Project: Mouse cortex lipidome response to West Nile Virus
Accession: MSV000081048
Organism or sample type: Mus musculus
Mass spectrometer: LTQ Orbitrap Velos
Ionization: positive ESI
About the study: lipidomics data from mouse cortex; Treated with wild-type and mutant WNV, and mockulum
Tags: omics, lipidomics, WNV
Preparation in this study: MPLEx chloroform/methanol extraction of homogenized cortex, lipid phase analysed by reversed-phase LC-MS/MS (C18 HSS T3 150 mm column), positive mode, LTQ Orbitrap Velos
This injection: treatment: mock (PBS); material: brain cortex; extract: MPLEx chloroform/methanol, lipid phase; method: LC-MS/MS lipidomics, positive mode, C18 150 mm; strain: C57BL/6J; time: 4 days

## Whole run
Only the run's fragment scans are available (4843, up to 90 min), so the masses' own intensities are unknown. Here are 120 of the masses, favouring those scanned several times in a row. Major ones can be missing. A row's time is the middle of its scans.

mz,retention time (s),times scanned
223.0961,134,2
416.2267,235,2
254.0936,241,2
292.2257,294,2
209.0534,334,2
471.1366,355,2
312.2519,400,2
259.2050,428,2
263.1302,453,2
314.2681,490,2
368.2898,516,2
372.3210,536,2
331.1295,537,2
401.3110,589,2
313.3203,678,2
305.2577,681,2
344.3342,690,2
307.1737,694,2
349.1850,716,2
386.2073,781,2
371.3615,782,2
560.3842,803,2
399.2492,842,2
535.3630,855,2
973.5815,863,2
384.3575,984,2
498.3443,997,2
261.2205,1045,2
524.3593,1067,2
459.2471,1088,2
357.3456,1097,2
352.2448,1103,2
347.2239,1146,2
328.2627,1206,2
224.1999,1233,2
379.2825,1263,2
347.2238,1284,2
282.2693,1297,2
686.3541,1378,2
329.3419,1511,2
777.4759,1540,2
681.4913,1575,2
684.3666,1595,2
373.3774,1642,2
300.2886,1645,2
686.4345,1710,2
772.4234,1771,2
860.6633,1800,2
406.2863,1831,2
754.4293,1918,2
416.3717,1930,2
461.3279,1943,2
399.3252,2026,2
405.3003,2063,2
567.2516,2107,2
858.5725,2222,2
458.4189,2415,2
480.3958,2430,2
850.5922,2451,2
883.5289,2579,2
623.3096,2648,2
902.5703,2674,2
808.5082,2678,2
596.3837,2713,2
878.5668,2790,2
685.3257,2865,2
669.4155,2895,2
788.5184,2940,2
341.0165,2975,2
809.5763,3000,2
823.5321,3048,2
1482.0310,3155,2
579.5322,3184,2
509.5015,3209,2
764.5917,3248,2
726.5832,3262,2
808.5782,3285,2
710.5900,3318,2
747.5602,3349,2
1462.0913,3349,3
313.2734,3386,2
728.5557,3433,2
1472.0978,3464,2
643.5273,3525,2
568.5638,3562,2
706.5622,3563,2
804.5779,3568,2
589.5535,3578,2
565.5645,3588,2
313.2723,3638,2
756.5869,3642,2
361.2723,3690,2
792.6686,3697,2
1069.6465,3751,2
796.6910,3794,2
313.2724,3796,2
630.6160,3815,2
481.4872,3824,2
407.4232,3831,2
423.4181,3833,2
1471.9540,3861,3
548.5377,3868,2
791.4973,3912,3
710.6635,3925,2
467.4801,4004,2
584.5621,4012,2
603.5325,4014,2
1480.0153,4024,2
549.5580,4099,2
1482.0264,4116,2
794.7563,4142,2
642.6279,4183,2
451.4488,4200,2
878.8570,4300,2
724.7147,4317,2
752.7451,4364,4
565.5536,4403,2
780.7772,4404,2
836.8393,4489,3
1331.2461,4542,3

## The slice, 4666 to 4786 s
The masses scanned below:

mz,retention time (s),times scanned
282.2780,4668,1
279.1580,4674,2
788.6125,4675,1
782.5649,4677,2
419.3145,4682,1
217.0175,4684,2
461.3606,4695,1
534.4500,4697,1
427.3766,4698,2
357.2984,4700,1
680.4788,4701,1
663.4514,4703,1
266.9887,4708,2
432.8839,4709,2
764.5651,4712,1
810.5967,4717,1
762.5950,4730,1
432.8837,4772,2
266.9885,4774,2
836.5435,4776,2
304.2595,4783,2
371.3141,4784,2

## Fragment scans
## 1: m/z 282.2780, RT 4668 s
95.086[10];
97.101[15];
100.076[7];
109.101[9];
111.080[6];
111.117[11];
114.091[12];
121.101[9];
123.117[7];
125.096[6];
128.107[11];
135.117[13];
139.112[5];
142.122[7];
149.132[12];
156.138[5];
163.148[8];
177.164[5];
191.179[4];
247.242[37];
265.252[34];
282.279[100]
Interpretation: A weak lead: FA 18:1 amide, C18H35NO, [M+H]+. (p = 0.50).
Peaks: 282.279 precursor; 265.252 C18H33O+; 247.242 C18H31+; 156.138 C9H18NO+; 149.132 C11H17+; 142.122 C8H16NO+; 139.112 C9H15O+; 135.117 C10H15+; 128.107 C7H14NO+; 125.096 C8H13O+; 123.117 C9H15+; 121.101 C9H13+; 114.091 C6H12NO+; 111.117 C8H15+; 111.080 C7H11O+; 109.101 C8H13+; 100.076 C5H10NO+; 97.101 C7H13+; 95.086 C7H11+

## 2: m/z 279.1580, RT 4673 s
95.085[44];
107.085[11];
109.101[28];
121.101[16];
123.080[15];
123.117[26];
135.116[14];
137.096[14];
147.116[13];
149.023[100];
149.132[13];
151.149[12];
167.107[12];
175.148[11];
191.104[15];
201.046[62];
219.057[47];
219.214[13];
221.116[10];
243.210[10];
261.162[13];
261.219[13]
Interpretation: Likely formula C16H22O4 ([M+H]+, ion C16H23O4+). (p = 0.97).
Peaks: 175.148 C13H19+; 167.107 C10H15O2+; 151.149 C11H19+; 149.132 C11H17+; 149.023 C8H5O3+; 147.116 C11H15+; 137.096 C9H13O+; 135.116 C10H15+; 123.117 C9H15+; 123.080 C8H11O+; 121.101 C9H13+; 109.101 C8H13+; 107.085 C8H11+; 95.085 C7H11+

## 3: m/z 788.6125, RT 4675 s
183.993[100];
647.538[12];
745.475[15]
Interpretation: Tentative composition C44H87NO8P+.

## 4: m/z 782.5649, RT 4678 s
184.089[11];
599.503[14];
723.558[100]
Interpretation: Probably PC 34:1, C42H82NO8P, as [M+Na]+. This scan alone may not settle the call. (p = 0.89)

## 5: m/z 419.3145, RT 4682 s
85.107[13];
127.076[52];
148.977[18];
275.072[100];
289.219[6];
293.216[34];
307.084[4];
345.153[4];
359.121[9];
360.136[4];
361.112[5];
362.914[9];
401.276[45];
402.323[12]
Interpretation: Ion formula C26H43O4+; adduct and structure open. This scan alone may not settle the call. Much of the strong signal is not assigned to this ion.

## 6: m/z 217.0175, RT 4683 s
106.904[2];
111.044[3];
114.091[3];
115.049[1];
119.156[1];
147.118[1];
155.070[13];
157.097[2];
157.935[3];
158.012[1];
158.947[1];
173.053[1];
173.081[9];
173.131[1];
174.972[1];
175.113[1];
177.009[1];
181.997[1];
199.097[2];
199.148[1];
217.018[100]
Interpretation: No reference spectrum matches. No formula scored well. Fragments with one fitting formula: 111.044 C6H7O2+.

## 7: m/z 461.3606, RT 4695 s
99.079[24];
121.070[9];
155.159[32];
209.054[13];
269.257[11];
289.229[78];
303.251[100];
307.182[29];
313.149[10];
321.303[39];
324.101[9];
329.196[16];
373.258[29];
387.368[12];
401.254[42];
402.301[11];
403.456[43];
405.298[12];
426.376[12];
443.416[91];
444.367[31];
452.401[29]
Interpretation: Tentative composition C29H49O4+. This scan alone may not settle the call.

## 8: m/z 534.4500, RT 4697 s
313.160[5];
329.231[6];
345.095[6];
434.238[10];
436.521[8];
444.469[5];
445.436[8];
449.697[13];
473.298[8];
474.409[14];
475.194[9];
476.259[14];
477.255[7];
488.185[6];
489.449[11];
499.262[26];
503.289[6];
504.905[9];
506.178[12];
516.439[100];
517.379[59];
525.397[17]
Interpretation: Tentative composition C33H60NO4+.

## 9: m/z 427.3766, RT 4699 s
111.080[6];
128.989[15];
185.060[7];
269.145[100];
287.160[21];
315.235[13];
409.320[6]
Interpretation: Ion formula C26H51O4+; adduct and structure open. This scan alone may not settle the call. Much of the strong signal is not assigned to this ion.

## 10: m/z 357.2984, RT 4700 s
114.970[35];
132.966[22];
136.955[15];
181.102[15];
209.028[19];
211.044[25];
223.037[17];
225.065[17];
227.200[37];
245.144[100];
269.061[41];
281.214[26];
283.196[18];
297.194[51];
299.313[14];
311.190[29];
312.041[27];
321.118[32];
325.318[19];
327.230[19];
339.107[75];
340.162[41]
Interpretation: Tentative composition C21H41O4+. Much of the strong signal is not assigned to this ion.

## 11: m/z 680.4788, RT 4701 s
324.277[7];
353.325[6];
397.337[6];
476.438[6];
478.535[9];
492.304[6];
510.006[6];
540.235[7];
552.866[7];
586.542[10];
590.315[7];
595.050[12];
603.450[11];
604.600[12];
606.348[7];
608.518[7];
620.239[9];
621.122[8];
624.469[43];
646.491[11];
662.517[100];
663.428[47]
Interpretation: Tentative composition C42H67NO4P+. Another ion of the same compound would help confirm this. Much of the strong signal is not assigned to this ion.

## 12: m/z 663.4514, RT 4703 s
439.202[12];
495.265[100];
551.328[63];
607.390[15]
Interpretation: [M+H]+ of C42H63O4P, probably Tris(2,4-di-tert-butylphenyl)phosphate, CC(C)(C)c1ccc(OP(=O)(Oc2ccc(C(C)(C)C)cc2C(C)(C)C)Oc2ccc(C(C)(C)C)cc2C(C)(C)C)c(C(C)(C)C)c1. (p = 0.80). Class: Organic phosphoric acids and derivatives.
Peaks: 607.390 C38H56O4P+; 551.328 C34H48O4P+; 495.265 C30H40O4P+; 439.202 C26H32O4P+
Chance of each structure for C42H63O4P [M+H]+: Tris(2,4-di-tert-butylphenyl)phosphate, CC(C)(C)c1ccc(OP(=O)(Oc2ccc(C(C)(C)C)cc2C(C)(C)C)Oc2ccc(C(C)(C)C)cc2C(C)(C)C)c(C(C)(C)C)c1 0.80; tris(3,5-ditert-butylphenyl) phosphate, CC(C)(C)c1cc(OP(=O)(Oc2cc(C(C)(C)C)cc(C(C)(C)C)c2)Oc2cc(C(C)(C)C)cc(C(C)(C)C)c2)cc(C(C)(C)C)c1 0.04; other 0.16

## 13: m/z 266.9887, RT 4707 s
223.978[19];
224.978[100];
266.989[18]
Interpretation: Likely inorganic or metal-containing ion. (p = 0.80)

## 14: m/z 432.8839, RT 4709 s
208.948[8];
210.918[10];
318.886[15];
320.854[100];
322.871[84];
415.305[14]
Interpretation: Likely inorganic or metal-containing ion. This scan alone may not settle the call. (p = 0.78)

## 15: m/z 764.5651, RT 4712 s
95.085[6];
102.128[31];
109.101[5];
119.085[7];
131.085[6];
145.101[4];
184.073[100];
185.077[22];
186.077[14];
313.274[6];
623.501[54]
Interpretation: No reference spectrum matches. No formula scored well. Fragments with one fitting formula: 131.085 C10H11+, 119.085 C9H11+, 102.128 C6H16N+, 95.085 C7H11+.

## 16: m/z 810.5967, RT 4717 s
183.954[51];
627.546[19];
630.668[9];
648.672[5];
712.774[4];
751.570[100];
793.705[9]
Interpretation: Tentative composition C46H85NO8P+.

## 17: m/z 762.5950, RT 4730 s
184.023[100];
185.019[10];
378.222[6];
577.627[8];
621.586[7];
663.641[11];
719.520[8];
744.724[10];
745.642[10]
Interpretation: A weak lead: PE 37:0, C42H84NO8P, [M+H]+. (p = 0.56).
Peaks: 577.627 C40H81O+; 184.023 C7H6NO5+

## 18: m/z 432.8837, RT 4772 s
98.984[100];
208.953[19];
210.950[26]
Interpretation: Likely inorganic or metal-containing ion. (p = 0.80)

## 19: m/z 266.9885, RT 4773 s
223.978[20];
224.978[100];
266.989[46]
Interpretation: Likely inorganic or metal-containing ion. (p = 0.80)

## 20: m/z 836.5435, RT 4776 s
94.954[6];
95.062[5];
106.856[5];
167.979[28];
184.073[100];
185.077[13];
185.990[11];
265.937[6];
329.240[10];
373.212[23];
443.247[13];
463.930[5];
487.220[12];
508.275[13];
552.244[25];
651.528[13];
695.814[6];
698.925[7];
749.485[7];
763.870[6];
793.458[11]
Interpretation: Tentative composition C46H79NO10P+. (p = 0.55).
Peaks: 443.247 C29H33NO3+•; 373.212 C19H34O5P+; 184.073 C5H15NO4P+

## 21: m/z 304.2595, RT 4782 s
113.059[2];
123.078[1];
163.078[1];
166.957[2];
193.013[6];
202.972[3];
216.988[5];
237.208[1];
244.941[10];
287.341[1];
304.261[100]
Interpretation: Ion formula C18H35NNaO+; adduct and structure open. Another ion of the same compound would help confirm this.

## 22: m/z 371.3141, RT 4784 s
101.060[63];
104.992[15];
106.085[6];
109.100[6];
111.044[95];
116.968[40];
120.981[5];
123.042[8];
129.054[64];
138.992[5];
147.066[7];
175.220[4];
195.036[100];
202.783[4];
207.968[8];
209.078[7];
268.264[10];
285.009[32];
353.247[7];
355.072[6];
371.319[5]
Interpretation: Ion formula C22H43O4+; adduct and structure open. (p = 0.98).
Peaks: 371.319 precursor; 147.066 C6H11O4+; 129.054 C6H9O3+; 111.044 C6H7O2+; 109.100 C8H13+; 101.060 C5H9O2+

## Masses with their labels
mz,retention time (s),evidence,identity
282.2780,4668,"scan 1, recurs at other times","tentatively FA 18:1 amide, C18H35NO [M+H]+, usually a lab contaminant (perhaps background, or a peak's tail)"
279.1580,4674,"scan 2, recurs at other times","probably C16H22O4 [M+H]+ (perhaps background, or a peak's tail)"
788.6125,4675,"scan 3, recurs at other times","tentatively C44H87NO8P+ (perhaps background, or a peak's tail)"
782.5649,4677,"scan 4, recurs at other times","likely PC 34:1, C42H82NO8P [M+Na]+ (perhaps background, or a peak's tail)"
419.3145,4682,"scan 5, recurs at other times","probably C26H43O4+ (the spectrum may be mixed) (perhaps background, or a peak's tail)"
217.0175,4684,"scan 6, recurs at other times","unknown (perhaps background, or a peak's tail)"
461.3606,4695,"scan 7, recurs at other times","tentatively C29H49O4+ (perhaps background, or a peak's tail)"
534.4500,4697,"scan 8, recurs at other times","tentatively C33H60NO4+ (perhaps background, or a peak's tail)"
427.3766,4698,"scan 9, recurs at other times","probably C26H51O4+ (the spectrum may be mixed) (perhaps background, or a peak's tail)"
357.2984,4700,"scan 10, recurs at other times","tentatively C21H41O4+ (the spectrum may be mixed) (perhaps background, or a peak's tail)"
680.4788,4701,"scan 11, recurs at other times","tentatively C42H67NO4P+ (the spectrum may be mixed) (perhaps background, or a peak's tail)"
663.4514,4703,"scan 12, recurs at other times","likely Tris(2,4-di-tert-butylphenyl)phosphate, C42H63O4P [M+H]+, usually a lab contaminant (perhaps background, or a peak's tail)"
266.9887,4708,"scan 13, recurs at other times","probably an inorganic or metal-containing ion (perhaps background, or a peak's tail)"
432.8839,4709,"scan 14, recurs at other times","probably an inorganic or metal-containing ion (perhaps background, or a peak's tail)"
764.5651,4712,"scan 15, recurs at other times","unknown (perhaps background, or a peak's tail)"
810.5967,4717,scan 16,tentatively C46H85NO8P+
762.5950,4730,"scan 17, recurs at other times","tentatively PE 37:0, C42H84NO8P [M+H]+ (perhaps background, or a peak's tail)"
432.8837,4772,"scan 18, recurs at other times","probably an inorganic or metal-containing ion (perhaps background, or a peak's tail)"
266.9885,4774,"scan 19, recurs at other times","probably an inorganic or metal-containing ion (perhaps background, or a peak's tail)"
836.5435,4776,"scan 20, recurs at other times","tentatively C46H79NO10P+ (perhaps background, or a peak's tail)"
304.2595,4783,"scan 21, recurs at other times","probably C18H35NNaO+ (perhaps background, or a peak's tail)"
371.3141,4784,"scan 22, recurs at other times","C22H43O4+ (perhaps background, or a peak's tail)"